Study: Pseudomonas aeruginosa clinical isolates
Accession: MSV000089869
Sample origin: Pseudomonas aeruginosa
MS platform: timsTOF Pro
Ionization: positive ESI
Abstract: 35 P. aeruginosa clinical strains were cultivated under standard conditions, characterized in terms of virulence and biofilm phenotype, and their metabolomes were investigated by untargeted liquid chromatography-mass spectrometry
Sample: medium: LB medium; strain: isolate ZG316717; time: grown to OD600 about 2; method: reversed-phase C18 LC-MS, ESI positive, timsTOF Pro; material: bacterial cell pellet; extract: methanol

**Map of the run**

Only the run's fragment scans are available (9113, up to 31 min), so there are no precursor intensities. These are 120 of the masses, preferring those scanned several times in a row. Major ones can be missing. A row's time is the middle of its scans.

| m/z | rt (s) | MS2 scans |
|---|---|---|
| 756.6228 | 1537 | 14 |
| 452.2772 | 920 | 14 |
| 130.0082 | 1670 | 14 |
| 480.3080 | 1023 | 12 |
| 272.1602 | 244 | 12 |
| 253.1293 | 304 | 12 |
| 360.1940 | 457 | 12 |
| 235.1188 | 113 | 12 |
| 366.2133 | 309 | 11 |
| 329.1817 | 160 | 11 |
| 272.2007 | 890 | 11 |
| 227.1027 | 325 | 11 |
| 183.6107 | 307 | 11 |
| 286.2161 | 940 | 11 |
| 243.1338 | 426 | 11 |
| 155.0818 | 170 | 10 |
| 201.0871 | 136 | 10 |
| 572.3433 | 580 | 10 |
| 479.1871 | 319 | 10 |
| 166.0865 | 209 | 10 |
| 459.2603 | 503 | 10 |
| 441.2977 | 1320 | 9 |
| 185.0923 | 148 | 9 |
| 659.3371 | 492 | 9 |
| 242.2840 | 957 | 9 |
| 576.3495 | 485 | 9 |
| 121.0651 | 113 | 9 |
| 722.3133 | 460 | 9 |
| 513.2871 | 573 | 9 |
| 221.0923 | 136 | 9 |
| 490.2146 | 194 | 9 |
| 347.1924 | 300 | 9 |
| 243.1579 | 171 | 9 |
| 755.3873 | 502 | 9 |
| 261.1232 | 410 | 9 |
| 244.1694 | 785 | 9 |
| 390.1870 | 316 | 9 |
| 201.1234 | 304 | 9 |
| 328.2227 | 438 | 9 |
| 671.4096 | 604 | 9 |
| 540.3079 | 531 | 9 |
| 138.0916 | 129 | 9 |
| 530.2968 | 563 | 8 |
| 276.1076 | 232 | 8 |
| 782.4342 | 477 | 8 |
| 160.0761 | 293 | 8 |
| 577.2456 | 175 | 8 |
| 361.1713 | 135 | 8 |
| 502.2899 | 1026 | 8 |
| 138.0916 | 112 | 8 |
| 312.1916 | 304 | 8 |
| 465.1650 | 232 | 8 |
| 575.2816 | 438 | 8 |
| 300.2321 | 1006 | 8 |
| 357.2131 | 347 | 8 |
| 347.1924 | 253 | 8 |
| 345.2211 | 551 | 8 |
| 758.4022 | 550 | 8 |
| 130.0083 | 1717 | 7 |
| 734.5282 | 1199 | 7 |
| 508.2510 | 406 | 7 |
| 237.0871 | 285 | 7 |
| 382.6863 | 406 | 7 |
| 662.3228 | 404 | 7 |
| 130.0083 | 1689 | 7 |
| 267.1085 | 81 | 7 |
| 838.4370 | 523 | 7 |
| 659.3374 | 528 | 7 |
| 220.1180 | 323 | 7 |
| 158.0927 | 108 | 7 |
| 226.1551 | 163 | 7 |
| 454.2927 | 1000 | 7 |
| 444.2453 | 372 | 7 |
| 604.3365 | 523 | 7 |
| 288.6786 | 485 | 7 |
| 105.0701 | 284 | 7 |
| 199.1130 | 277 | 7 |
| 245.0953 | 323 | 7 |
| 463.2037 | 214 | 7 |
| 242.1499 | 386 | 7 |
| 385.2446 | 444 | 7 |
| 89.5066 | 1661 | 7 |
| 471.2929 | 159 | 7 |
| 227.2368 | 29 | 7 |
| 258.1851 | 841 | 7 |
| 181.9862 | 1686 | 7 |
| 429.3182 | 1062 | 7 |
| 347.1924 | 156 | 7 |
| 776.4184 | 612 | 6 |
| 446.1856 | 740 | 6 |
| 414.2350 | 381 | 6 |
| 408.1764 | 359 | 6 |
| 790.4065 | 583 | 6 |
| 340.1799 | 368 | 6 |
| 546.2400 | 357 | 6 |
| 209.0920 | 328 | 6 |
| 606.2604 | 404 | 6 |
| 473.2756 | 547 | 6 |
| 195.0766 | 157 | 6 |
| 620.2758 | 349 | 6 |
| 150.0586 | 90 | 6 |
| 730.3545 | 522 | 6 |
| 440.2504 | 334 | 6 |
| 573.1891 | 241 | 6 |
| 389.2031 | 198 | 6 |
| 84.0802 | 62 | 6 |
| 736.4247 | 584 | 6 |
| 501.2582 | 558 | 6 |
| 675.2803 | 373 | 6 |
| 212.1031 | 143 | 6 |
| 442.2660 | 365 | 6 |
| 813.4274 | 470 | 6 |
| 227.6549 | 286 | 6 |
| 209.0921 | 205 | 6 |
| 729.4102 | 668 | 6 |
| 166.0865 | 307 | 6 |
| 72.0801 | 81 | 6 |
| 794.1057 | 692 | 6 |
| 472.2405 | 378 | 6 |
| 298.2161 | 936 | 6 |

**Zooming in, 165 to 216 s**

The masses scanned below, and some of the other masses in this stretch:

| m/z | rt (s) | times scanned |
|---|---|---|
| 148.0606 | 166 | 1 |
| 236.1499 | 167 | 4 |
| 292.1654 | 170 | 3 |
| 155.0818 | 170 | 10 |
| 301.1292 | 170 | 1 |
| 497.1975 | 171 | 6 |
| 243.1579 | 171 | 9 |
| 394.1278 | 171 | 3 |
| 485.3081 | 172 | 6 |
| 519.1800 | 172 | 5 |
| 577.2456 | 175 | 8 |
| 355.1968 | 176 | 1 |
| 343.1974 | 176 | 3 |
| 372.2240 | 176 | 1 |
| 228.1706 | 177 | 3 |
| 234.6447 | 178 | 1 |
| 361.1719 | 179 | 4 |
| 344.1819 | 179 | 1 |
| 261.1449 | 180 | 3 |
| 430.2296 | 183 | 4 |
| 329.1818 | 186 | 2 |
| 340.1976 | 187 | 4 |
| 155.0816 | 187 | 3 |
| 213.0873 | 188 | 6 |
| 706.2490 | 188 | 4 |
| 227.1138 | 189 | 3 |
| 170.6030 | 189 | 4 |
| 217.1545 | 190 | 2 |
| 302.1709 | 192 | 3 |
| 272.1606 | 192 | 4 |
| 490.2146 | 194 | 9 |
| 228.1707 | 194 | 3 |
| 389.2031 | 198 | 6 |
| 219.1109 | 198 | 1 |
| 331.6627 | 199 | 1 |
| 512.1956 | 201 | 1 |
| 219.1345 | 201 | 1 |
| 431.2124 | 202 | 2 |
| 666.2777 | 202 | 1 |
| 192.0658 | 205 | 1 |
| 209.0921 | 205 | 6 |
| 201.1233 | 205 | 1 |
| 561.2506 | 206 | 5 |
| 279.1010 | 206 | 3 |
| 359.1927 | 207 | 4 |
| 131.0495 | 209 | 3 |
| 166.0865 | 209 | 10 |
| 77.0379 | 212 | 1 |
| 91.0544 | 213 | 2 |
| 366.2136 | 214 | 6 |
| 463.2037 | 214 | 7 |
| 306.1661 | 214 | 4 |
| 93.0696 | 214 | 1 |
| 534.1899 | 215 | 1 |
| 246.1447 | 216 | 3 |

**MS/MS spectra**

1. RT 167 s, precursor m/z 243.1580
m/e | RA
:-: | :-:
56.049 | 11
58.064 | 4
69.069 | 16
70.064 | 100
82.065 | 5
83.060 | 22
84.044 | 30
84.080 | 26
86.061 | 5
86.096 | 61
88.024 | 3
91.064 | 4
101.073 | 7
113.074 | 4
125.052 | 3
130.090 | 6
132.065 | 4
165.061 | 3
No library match. No formula scored well. Fragments with one fitting formula: 86.096 C5H12N+, 84.080 C5H10N+, 83.060 C4H7N2+, 70.064 C4H8N+, 56.049 C3H6N+. Commonly read as 86.096 (leucine or isoleucine immonium), 84.080 (lysine or pipecolate immonium), 70.064 (proline immonium), though other structures fit.

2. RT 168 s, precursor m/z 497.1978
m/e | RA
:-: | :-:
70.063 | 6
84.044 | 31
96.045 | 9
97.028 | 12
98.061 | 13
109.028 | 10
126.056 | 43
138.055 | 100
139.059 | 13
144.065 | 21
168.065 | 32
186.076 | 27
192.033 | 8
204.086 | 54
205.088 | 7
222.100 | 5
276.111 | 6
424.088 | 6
Likely (NAG)(NAM)-None, CC(=O)NC1C(OC2C(CO)OC(O)C(NC(C)=O)C2OC(C)C(=O)O)OC(CO)C(O)C1O or a close isomer (C19H32N2O13, [M+H]+). Estimated probability 0.74.
Assigned peaks:
- 84.044 = C4H6NO+
- 96.045 = C5H6NO+
- 97.028 = C5H5O2+
- 98.061 = C5H8NO+
- 109.028 = C6H5O2+
- 126.056 = C6H8NO2+
- 138.055 = C7H8NO2+
- 144.065 = C6H10NO3+
- 168.065 = C8H10NO3+
- 186.076 = C8H12NO4+
- 204.086 = C8H14NO5+
Chance of each structure for C19H32N2O13 [M+H]+:
- (NAG)(NAM)-None, CC(=O)NC1C(OC2C(CO)OC(O)C(NC(C)=O)C2OC(C)C(=O)O)OC(CO)C(O)C1O, p=0.14
- beta-MurNAc-(1->4)-GlcpNAc, CC(=O)NC1C(O)OC(CO)C(OC2OC(CO)C(O)C(OC(C)C(=O)O)C2NC(C)=O)C1O, p=0.14
- other, p=0.72

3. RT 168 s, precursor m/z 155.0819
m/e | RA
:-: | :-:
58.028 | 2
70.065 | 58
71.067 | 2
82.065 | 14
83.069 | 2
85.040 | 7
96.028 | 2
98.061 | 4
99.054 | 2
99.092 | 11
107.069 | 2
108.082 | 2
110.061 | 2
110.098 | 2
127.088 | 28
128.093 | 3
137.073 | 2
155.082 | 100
Likely Cyclo-prolylglycine, O=C1NCC(=O)N2CCCC12 or a close isomer (C7H10N2O2, [M+H]+). Estimated probability 0.89. Class: Carboxylic acids and derivatives.
Assigned peaks:
- 70.065 = C4H8N+ (loss of C3H3NO2)
- 82.065 = C5H8N+ (loss of C2H3NO2)
- 85.040 = C3H5N2O+ (loss of C4H6O)
- 99.092 = C5H11N2+ (loss of C2O2)
- 127.088 = C6H11N2O+ (loss of CO)
- 155.082 = precursor

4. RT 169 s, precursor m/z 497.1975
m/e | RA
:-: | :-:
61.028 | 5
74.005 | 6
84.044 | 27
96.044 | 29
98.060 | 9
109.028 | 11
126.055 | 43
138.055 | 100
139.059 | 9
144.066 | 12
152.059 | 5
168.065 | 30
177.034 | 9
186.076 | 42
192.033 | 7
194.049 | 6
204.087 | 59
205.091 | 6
Likely (NAG)(NAM)-None, CC(=O)NC1C(OC2C(CO)OC(O)C(NC(C)=O)C2OC(C)C(=O)O)OC(CO)C(O)C1O or a close isomer (C19H32N2O13, [M+H]+). Estimated probability 0.75.
Assigned peaks:
- 61.028 = C2H5O2+
- 84.044 = C4H6NO+
- 96.044 = C5H6NO+
- 98.060 = C5H8NO+
- 109.028 = C6H5O2+
- 126.055 = C6H8NO2+
- 138.055 = C7H8NO2+
- 144.066 = C6H10NO3+
- 168.065 = C8H10NO3+
- 186.076 = C8H12NO4+
- 204.087 = C8H14NO5+
Chance of each structure for C19H32N2O13 [M+H]+:
- (NAG)(NAM)-None, CC(=O)NC1C(OC2C(CO)OC(O)C(NC(C)=O)C2OC(C)C(=O)O)OC(CO)C(O)C1O, p=0.14
- beta-MurNAc-(1->4)-GlcpNAc, CC(=O)NC1C(O)OC(CO)C(OC2OC(CO)C(O)C(OC(C)C(=O)O)C2NC(C)=O)C1O, p=0.14
- other, p=0.72

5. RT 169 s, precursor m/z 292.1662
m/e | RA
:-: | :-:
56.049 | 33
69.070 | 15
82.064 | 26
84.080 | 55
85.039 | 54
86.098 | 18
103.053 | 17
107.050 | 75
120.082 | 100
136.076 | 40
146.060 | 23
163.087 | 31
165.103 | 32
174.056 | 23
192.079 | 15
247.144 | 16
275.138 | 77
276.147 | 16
Ion C15H22N3O3+, likely [M+H]+ of C15H21N3O3; structure open. Estimated probability 0.74.
Assigned peaks:
- 56.049 = C3H6N+
- 69.070 = C5H9+
- 82.064 = C5H8N+
- 84.080 = C5H10N+
- 85.039 = C3H5N2O+
- 107.050 = C7H7O+
- 120.082 = C8H10N+
- 136.076 = C8H10NO+
- 146.060 = C9H8NO+
- 163.087 = C9H11N2O+
- 165.103 = C9H13N2O+
- 192.079 = C11H12O3+•
- 247.144 = C14H19N2O2+ (loss of CH3NO)
- 275.138 = C15H19N2O3+ (loss of NH3)
- 276.147 = C15H20N2O3+•
Chance of each structure for C15H21N3O3 [M+H]+:
- NCCCCC1NC(=O)C(Cc2ccc(O)cc2)NC1=O (in silico), p=0.15
- other, p=0.85

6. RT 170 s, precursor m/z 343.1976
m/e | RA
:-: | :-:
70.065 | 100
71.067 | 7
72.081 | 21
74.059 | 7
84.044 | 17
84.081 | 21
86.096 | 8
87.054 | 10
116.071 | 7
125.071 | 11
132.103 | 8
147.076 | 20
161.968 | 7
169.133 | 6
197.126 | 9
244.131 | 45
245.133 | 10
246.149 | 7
[M+H]+ of C15H26N4O5; a weak lead is Val-Pro-Gln, CC(C)C(N)C(=O)N1CCCC1C(=O)NC(CCC(N)=O)C(=O)O or something close to it. Estimated probability 0.55.
Assigned peaks:
- 70.065 = C4H8N+
- 72.081 = C4H10N+
- 84.044 = C4H6NO+
- 84.081 = C5H10N+
- 86.096 = C5H12N+
- 116.071 = C5H10NO2+
- 125.071 = C6H9N2O+
- 147.076 = C5H11N2O3+
- 169.133 = C9H17N2O+

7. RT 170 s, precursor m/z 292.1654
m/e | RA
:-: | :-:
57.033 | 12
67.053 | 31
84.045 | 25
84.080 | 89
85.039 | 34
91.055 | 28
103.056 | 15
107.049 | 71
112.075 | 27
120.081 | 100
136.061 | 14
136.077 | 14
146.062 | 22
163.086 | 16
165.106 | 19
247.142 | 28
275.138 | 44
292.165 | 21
Ion C15H22N3O3+, likely [M+H]+ of C15H21N3O3; structure open. Estimated probability 0.75.
Assigned peaks:
- 57.033 = C3H5O+
- 84.045 = C4H6NO+
- 84.080 = C5H10N+
- 85.039 = C3H5N2O+
- 91.055 = C7H7+
- 107.049 = C7H7O+
- 112.075 = C6H10NO+
- 120.081 = C8H10N+
- 136.077 = C8H10NO+
- 163.086 = C9H11N2O+
- 275.138 = C15H19N2O3+ (loss of NH3)
- 292.165 = precursor
Chance of each structure for C15H21N3O3 [M+H]+:
- NCCCCC1NC(=O)C(Cc2ccc(O)cc2)NC1=O (in silico), p=0.15
- other, p=0.85

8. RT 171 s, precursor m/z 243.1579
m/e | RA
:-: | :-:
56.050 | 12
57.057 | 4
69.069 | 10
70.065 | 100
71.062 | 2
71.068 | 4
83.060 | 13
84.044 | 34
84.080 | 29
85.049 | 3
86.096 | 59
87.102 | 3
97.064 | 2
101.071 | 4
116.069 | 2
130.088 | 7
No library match. No formula scored well. Fragments with one fitting formula: 86.096 C5H12N+, 84.080 C5H10N+, 83.060 C4H7N2+, 70.065 C4H8N+, 69.069 C5H9+, 56.050 C3H6N+. Commonly read as 86.096 (leucine or isoleucine immonium), 84.080 (lysine or pipecolate immonium), 70.065 (proline immonium), though other structures fit.

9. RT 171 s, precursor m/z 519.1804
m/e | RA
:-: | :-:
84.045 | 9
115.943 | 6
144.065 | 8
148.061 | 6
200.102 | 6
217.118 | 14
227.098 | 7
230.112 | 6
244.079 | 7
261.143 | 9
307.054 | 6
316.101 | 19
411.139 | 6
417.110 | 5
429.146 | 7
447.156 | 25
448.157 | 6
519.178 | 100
Appears at about the same time as scan 2, and the two masses fit one molecule, C19H32N2O13, as [M+H]+ there and [M+Na]+ here. So this ion is probably C19H32N2NaO13+.
Assigned peaks:
- 84.045 = C4H6NO+
- 144.065 = C6H10NO3+
- 148.061 = C5H10NO4+
- 217.118 = C9H17N2O4+
- 244.079 = C8H15NNaO6+
- 261.143 = C9H22N2NaO5+
- 307.054 = C10H13NO10+•
- 316.101 = C11H19NNaO8+
- 417.110 = C14H22N2NaO11+
- 429.146 = C16H26N2NaO10+ (loss of C3H6O3)
- 519.178 = precursor

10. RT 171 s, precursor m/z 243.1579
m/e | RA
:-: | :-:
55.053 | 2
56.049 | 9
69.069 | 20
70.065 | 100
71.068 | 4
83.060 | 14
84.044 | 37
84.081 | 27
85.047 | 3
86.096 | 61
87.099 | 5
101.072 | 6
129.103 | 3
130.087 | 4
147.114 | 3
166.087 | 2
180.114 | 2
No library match. No formula scored well. Fragments with one fitting formula: 86.096 C5H12N+, 84.081 C5H10N+, 83.060 C4H7N2+, 70.065 C4H8N+, 69.069 C5H9+, 56.049 C3H6N+. Commonly read as 86.096 (leucine or isoleucine immonium), 84.081 (lysine or pipecolate immonium), 70.065 (proline immonium), though other structures fit.

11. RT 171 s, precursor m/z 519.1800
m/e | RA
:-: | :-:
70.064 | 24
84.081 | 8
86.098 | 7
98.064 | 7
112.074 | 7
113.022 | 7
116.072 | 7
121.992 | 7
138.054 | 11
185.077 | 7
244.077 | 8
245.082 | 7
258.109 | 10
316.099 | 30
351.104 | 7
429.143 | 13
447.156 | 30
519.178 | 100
Appears at about the same time as scan 2, and the two masses fit one molecule, C19H32N2O13, as [M+H]+ there and [M+Na]+ here. So this ion is probably C19H32N2NaO13+.
Assigned peaks:
- 70.064 = C4H8N+
- 84.081 = C5H10N+
- 113.022 = C3H6NaO3+
- 116.072 = C5H10NO2+
- 185.077 = C4H13N2O6+
- 245.082 = C14H13O4+
- 258.109 = C13H17NNaO3+
- 316.099 = C11H19NNaO8+
- 519.178 = precursor

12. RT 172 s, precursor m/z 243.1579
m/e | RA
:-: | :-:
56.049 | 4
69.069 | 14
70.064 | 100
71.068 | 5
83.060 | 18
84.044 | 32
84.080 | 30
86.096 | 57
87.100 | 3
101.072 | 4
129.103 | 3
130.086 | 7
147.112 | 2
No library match. No formula scored well. Fragments with one fitting formula: 86.096 C5H12N+, 84.080 C5H10N+, 83.060 C4H7N2+, 70.064 C4H8N+, 69.069 C5H9+. Commonly read as 86.096 (leucine or isoleucine immonium), 84.080 (lysine or pipecolate immonium), 70.064 (proline immonium), though other structures fit.

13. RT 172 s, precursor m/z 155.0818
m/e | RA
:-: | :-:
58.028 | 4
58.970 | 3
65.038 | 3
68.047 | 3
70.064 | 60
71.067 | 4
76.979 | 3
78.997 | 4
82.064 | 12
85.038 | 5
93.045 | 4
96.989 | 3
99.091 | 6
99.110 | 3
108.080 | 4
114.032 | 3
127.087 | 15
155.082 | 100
Composition C7H11N2O2+; not identified further. This scan alone may not settle the call.

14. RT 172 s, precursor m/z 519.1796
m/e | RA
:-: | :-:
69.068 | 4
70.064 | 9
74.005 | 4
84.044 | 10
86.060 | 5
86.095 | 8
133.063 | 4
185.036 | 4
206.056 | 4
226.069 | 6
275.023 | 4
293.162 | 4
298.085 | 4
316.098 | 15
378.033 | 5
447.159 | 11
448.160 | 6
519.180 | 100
Appears at about the same time as scan 2, and the two masses fit one molecule, C19H32N2O13, as [M+H]+ there and [M+Na]+ here. That would make the ion C19H32N2NaO13+.
Assigned peaks:
- 84.044 = C4H6NO+
- 86.060 = C4H8NO+
- 133.063 = C7H10NaO+
- 206.056 = C9H11NaO4+•
- 226.069 = C8H13NNaO5+
- 448.160 = C19H28O12+•
- 519.180 = precursor

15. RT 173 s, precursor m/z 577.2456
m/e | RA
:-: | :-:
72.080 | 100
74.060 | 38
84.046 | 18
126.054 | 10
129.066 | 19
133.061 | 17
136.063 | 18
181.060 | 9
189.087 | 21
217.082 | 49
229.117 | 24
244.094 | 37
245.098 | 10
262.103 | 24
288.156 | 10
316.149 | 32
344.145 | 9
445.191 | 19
Ion C22H37N6O12+, likely [M+H]+ of C22H36N6O12; structure open. Estimated probability 0.87.
Assigned peaks:
- 72.080 = C4H10N+
- 74.060 = C3H8NO+
- 126.054 = C4H6N4O+•
- 129.066 = C5H9N2O2+
- 133.061 = C4H9N2O3+
- 136.063 = C5H6N5+
- 189.087 = C7H13N2O4+
- 217.082 = C8H13N2O5+
- 229.117 = C8H15N5O3+•
- 262.103 = C9H16N3O6+
- 288.156 = C12H22N3O5+
- 344.145 = C14H22N3O7+
Chance of each structure for C22H36N6O12 [M+H]+:
- CC(C)C(NC(=O)C(CC(=O)O)NC(=O)C(N)C(C)O)C(=O)NC(CCC(=O)O)C(=O)NC(CC(N)=O)C(=O)O (in silico), p=0.10
- other, p=0.90

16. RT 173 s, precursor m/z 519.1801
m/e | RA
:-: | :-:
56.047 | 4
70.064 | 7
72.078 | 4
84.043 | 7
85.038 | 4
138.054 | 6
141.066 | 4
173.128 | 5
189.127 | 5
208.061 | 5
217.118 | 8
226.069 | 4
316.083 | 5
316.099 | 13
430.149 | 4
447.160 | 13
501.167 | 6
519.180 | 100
Elutes with scan 2, and together they fit one molecule, C19H32N2O13, as [M+H]+ there and [M+Na]+ here. [M+Na]+ of C19H32N2O13; a weak lead is (NAG)(NAM)-None, CC(=O)NC1C(OC2C(CO)OC(O)C(NC(C)=O)C2OC(C)C(=O)O)OC(CO)C(O)C1O or something close to it. Estimated probability 0.58.
Assigned peaks:
- 70.064 = C4H8N+
- 84.043 = C2H7NNaO+
- 138.054 = C7H8NO2+
- 141.066 = C6H9N2O2+
- 173.128 = C8H17N2O2+
- 189.127 = C13H17O+
- 208.061 = C10H10NO4+
- 217.118 = C9H17N2O4+
- 226.069 = C8H13NNaO5+
- 316.083 = C16H14NO6+
- 430.149 = C19H26O11+•
- 501.167 = C19H30N2NaO12+ (loss of H2O)
- 519.180 = precursor
Chance of each structure for C19H32N2O13 [M+Na]+:
- (NAG)(NAM)-None, CC(=O)NC1C(OC2C(CO)OC(O)C(NC(C)=O)C2OC(C)C(=O)O)OC(CO)C(O)C1O, p=0.32
- beta-MurNAc-(1->4)-GlcpNAc, CC(=O)NC1C(O)OC(CO)C(OC2OC(CO)C(O)C(OC(C)C(=O)O)C2NC(C)=O)C1O, p=0.09
- CC(=O)NC1C(OC(=O)C(C)OC2C(O)C(CO)OC(O)C2NC(C)=O)OC(CO)C(O)C1O, p=0.03
- other, p=0.56

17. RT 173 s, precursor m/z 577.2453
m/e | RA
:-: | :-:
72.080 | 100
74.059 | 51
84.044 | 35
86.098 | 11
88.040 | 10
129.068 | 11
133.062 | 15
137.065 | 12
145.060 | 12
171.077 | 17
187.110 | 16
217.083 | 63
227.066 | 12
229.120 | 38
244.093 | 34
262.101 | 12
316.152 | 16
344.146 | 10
Ion C22H37N6O12+, likely [M+H]+ of C22H36N6O12; structure open. Estimated probability 0.87.
Assigned peaks:
- 72.080 = C4H10N+
- 74.059 = C3H8NO+
- 84.044 = C4H6NO+
- 88.040 = C3H6NO2+
- 145.060 = C5H9N2O3+
- 171.077 = C7H11N2O3+
- 187.110 = C11H13N3+•
- 227.066 = C9H11N2O5+
- 244.093 = C9H14N3O5+
- 344.146 = C14H22N3O7+
Chance of each structure for C22H36N6O12 [M+H]+:
- CC(C)C(NC(=O)C(CC(=O)O)NC(=O)C(N)C(C)O)C(=O)NC(CCC(=O)O)C(=O)NC(CC(N)=O)C(=O)O (in silico), p=0.10
- other, p=0.90

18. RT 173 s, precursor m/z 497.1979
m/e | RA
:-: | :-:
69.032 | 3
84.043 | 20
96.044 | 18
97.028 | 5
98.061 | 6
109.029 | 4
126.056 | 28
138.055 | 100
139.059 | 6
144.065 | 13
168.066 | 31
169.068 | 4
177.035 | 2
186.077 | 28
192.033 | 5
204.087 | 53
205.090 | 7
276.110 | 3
Likely (NAG)(NAM)-None, CC(=O)NC1C(OC2C(CO)OC(O)C(NC(C)=O)C2OC(C)C(=O)O)OC(CO)C(O)C1O or a close isomer (C19H32N2O13, [M+H]+). Estimated probability 0.75. Class: Organooxygen compounds.
Assigned peaks:
- 96.044 = C5H6NO+
- 97.028 = C5H5O2+
- 126.056 = C6H8NO2+
- 138.055 = C7H8NO2+
- 144.065 = C6H10NO3+
- 168.066 = C8H10NO3+
- 186.077 = C8H12NO4+
- 204.087 = C8H14NO5+
Chance of each structure for C19H32N2O13 [M+H]+:
- (NAG)(NAM)-None, CC(=O)NC1C(OC2C(CO)OC(O)C(NC(C)=O)C2OC(C)C(=O)O)OC(CO)C(O)C1O, p=0.14
- beta-MurNAc-(1->4)-GlcpNAc, CC(=O)NC1C(O)OC(CO)C(OC2OC(CO)C(O)C(OC(C)C(=O)O)C2NC(C)=O)C1O, p=0.14
- other, p=0.72

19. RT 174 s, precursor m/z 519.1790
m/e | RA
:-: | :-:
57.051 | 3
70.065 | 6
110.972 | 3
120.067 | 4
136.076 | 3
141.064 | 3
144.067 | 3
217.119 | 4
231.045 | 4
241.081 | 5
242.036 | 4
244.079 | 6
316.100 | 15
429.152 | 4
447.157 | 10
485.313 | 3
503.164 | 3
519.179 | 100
Comes out with scan 2, and the two masses fit one molecule, C19H32N2O13, as [M+H]+ there and [M+Na]+ here. [M+Na]+ of C19H32N2O13; a weak lead is (NAG)(NAM)-None, CC(=O)NC1C(OC2C(CO)OC(O)C(NC(C)=O)C2OC(C)C(=O)O)OC(CO)C(O)C1O or something close to it. Estimated probability 0.58. Class: Organooxygen compounds.
Assigned peaks:
- 70.065 = C4H8N+
- 136.076 = C8H10NO+
- 141.064 = C4H10N2NaO2+
- 217.119 = C9H17N2O4+
- 241.081 = C8H14N2NaO5+
- 244.079 = C8H15NNaO6+
- 316.100 = C11H19NNaO8+
- 429.152 = C18H25N2O10+
- 447.157 = C16H28N2NaO11+ (loss of C3H4O2)
- 519.179 = precursor
Chance of each structure for C19H32N2O13 [M+Na]+:
- (NAG)(NAM)-None, CC(=O)NC1C(OC2C(CO)OC(O)C(NC(C)=O)C2OC(C)C(=O)O)OC(CO)C(O)C1O, p=0.32
- beta-MurNAc-(1->4)-GlcpNAc, CC(=O)NC1C(O)OC(CO)C(OC2OC(CO)C(O)C(OC(C)C(=O)O)C2NC(C)=O)C1O, p=0.07
- CC(=O)NC1C(OC(=O)C(C)OC2C(O)C(CO)OC(O)C2NC(C)=O)OC(CO)C(O)C1O, p=0.05
- CC(=O)NC(C=O)C(OC(=O)C(C)OC1C(O)C(CO)OC(O)C1NC(C)=O)C(O)C(O)CO, p=0.04
- other, p=0.52

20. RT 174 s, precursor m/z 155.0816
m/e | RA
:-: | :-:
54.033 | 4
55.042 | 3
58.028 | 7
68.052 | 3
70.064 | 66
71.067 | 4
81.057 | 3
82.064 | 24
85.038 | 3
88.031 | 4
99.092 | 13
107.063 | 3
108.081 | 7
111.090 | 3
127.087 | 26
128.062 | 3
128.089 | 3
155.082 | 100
Composition C7H11N2O2+; not identified further. This scan alone may not settle the call.

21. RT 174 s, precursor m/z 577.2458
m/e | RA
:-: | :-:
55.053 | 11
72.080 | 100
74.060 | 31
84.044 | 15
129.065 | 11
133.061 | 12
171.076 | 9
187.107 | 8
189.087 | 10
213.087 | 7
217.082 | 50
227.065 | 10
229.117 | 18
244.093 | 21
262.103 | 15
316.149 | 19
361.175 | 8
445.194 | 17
Ion C22H37N6O12+, likely [M+H]+ of C22H36N6O12; structure open. Estimated probability 0.88.
Assigned peaks:
- 55.053 = C4H7+
- 72.080 = C4H10N+
- 74.060 = C3H8NO+
- 84.044 = C4H6NO+
- 129.065 = C5H9N2O2+
- 133.061 = C4H9N2O3+
- 171.076 = C7H11N2O3+
- 189.087 = C7H13N2O4+
- 213.087 = C9H13N2O4+
- 229.117 = C10H17N2O4+
- 244.093 = C9H14N3O5+
- 262.103 = C9H16N3O6+
- 361.175 = C19H25N2O5+
- 445.194 = C18H29N4O9+
Chance of each structure for C22H36N6O12 [M+H]+:
- CC(C)C(NC(=O)C(CC(=O)O)NC(=O)C(N)C(C)O)C(=O)NC(CCC(=O)O)C(=O)NC(CC(N)=O)C(=O)O (in silico), p=0.10
- other, p=0.90

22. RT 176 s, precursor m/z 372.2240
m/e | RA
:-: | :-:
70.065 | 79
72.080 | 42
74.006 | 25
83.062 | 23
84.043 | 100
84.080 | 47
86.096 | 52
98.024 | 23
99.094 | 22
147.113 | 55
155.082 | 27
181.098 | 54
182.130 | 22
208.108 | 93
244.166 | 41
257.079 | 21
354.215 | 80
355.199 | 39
Composition C16H30N5O5+; not identified further. Estimated probability 0.99.
Assigned peaks:
- 70.065 = C4H8N+
- 86.096 = C5H12N+
- 98.024 = C4H4NO2+
- 147.113 = C6H15N2O2+
- 155.082 = C7H11N2O2+
- 181.098 = C9H13N2O2+
- 182.130 = C9H16N3O+
- 208.108 = C10H14N3O2+
- 244.166 = C11H22N3O3+
- 354.215 = C16H28N5O4+ (loss of H2O)
- 355.199 = C16H27N4O5+ (loss of NH3)
Chance of each structure for C16H29N5O5 [M+H]+:
- prolylglutaminyllysine, NCCCCC(NC(=O)C(CCC(N)=O)NC(=O)C1CCCN1)C(=O)O, p=0.08
- Gln-Pro-Lys, NCCCCC(NC(=O)C1CCCN1C(=O)C(N)CCC(N)=O)C(=O)O, p=0.04
- other, p=0.88

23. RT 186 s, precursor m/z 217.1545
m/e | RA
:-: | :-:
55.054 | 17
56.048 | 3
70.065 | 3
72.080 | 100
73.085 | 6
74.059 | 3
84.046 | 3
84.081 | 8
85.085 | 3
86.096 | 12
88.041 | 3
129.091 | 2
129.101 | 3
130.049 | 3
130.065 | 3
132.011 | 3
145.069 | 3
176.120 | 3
Ion C10H21N2O3+, likely [M+H]+ of C10H20N2O3; structure open. Estimated probability 0.94.
Assigned peaks:
- 55.054 = C4H7+
- 72.080 = C4H10N+
- 84.081 = C5H10N+
- 86.096 = C5H12N+
Chance of each structure for C10H20N2O3 [M+H]+:
- Valylvaline, CC(C)C(N)C(=O)NC(C(=O)O)C(C)C, p=0.18
- 2-(2-aminopentanoylamino)-3-methylbutanoic acid, CCCC(N)C(=O)NC(C(=O)O)C(C)C, p=0.04
- other, p=0.78

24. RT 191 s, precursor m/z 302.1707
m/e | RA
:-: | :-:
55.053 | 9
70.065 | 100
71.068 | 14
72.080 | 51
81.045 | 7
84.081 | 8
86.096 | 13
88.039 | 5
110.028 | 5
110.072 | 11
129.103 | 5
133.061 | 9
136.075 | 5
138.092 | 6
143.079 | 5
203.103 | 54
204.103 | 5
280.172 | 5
Ion C13H24N3O5+, likely [M+H]+ of C13H23N3O5; structure open. Estimated probability 0.95.
Assigned peaks:
- 70.065 = C4H8N+
- 72.080 = C4H10N+
- 81.045 = C4H5N2+
- 84.081 = C5H10N+
- 86.096 = C5H12N+
- 88.039 = C3H6NO2+
- 110.072 = C5H8N3+
- 129.103 = C6H13N2O+
- 133.061 = C4H9N2O3+
- 136.075 = C8H10NO+
- 138.092 = C8H12NO+
- 203.103 = C8H15N2O4+ (loss of C5H9NO)
- 204.103 = C12H14NO2+

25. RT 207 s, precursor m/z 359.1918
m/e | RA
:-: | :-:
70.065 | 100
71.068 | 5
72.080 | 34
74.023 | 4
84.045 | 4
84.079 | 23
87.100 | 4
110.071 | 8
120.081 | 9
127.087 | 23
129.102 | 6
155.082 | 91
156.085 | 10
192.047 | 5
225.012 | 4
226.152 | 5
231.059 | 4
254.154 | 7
Ion C15H27N4O6+, likely [M+H]+ of C15H26N4O6; structure open. Estimated probability 0.96.
Assigned peaks:
- 70.065 = C4H8N+
- 72.080 = C4H10N+
- 84.045 = C4H6NO+
- 110.071 = C5H8N3+
- 120.081 = C8H10N+
- 127.087 = C6H11N2O+
- 129.102 = C6H13N2O+
- 155.082 = C7H11N2O2+
Chance of each structure for C15H26N4O6 [M+H]+:
- CC(C)C(NC(=O)C1CCCN1C(=O)CN)C(=O)NC(CO)C(=O)O (in silico), p=0.19
- other, p=0.81

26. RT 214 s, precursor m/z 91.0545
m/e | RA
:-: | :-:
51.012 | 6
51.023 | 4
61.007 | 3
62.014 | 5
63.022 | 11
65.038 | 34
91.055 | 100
Composition C7H7+; not identified further. Estimated probability 0.99.
Assigned peaks:
- 51.023 = C4H3+ (loss of C3H4)
- 65.038 = C5H5+ (loss of C2H2)
- 91.055 = precursor

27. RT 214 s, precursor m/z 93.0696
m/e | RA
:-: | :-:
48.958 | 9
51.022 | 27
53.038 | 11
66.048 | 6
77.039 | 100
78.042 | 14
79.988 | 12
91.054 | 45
Composition C7H9+; not identified further. May be an in-source fragment. Estimated probability 1.00.
Assigned peaks:
- 53.038 = C4H5+ (loss of C3H4)
- 77.039 = C6H5+ (loss of CH4)

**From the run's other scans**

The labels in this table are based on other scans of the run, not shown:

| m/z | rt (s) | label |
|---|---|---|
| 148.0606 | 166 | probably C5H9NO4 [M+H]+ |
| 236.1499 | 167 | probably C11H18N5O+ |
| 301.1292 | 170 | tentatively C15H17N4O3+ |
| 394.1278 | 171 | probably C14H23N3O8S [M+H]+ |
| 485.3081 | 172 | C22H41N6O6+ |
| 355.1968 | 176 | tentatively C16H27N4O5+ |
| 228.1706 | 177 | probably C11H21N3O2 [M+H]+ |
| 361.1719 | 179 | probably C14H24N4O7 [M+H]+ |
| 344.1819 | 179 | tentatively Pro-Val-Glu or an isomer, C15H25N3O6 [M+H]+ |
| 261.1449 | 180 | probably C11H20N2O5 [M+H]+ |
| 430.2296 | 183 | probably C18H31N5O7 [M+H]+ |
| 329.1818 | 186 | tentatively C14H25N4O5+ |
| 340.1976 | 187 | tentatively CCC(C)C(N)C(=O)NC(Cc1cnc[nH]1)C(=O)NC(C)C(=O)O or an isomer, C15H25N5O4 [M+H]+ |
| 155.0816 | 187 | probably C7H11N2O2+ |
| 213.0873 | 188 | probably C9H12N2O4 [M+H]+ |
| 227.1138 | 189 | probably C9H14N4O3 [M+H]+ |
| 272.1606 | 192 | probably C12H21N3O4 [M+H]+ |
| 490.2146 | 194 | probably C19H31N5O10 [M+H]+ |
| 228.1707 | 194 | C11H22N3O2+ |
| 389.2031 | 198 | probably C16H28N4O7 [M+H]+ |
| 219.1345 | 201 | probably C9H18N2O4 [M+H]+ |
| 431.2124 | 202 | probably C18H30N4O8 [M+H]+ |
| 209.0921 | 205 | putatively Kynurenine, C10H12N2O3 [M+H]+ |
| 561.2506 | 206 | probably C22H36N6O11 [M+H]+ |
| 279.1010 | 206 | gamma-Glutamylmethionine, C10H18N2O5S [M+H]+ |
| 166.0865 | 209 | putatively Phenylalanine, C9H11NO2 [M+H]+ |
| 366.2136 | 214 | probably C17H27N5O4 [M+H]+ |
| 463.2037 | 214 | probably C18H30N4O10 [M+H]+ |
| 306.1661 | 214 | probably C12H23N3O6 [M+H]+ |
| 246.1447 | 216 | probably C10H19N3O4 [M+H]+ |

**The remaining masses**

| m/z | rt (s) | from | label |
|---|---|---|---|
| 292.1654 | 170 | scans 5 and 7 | probably C15H21N3O3 [M+H]+ |
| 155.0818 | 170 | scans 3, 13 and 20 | likely Cyclo-prolylglycine or an isomer, C7H10N2O2 [M+H]+ |
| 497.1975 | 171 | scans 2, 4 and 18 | likely (NAG)(NAM)-None or an isomer, C19H32N2O13 [M+H]+ |
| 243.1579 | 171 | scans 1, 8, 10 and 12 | no label |
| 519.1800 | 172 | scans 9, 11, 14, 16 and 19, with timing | probably [M+Na]+ of the molecule that gives 497.1975 (likely (NAG)(NAM)-None or an isomer) |
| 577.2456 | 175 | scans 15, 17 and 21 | probably C22H36N6O12 [M+H]+ |
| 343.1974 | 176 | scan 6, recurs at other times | tentatively Val-Pro-Gln or an isomer, C15H26N4O5 [M+H]+ (perhaps background, or a peak's tail) |
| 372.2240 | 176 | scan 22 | C16H30N5O5+ |
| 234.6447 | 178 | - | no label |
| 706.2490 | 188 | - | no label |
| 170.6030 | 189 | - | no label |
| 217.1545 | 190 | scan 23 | probably C10H20N2O3 [M+H]+ |
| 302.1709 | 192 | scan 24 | probably C13H23N3O5 [M+H]+ |
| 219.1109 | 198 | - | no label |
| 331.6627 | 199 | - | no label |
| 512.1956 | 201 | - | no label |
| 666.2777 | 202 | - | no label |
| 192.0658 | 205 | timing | probably [M+H-NH3]+ of the molecule that gives 209.0921 (putatively Kynurenine) |
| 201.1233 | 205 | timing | probably [M+H-H2O]+ of the molecule that gives 219.1345 (C9H18N2O4) |
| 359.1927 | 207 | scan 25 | probably C15H26N4O6 [M+H]+ |
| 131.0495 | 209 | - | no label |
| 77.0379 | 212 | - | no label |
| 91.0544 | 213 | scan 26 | C7H7+ |
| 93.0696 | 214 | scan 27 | C7H9+ |
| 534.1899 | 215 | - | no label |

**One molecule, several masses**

- At 171 s, 2 masses probably come from one molecule, likely (NAG)(NAM)-None or an isomer (C19H32N2O13): 497.1975 [M+H]+ and 519.1800 [M+Na]+.
- At 201 s, 2 masses probably come from one molecule, C9H18N2O4: 219.1345 [M+H]+ and 201.1233 [M+H-H2O]+.
- At 205 s, 2 masses probably come from one molecule, putatively Kynurenine (C10H12N2O3): 209.0921 [M+H]+ and 192.0658 [M+H-NH3]+.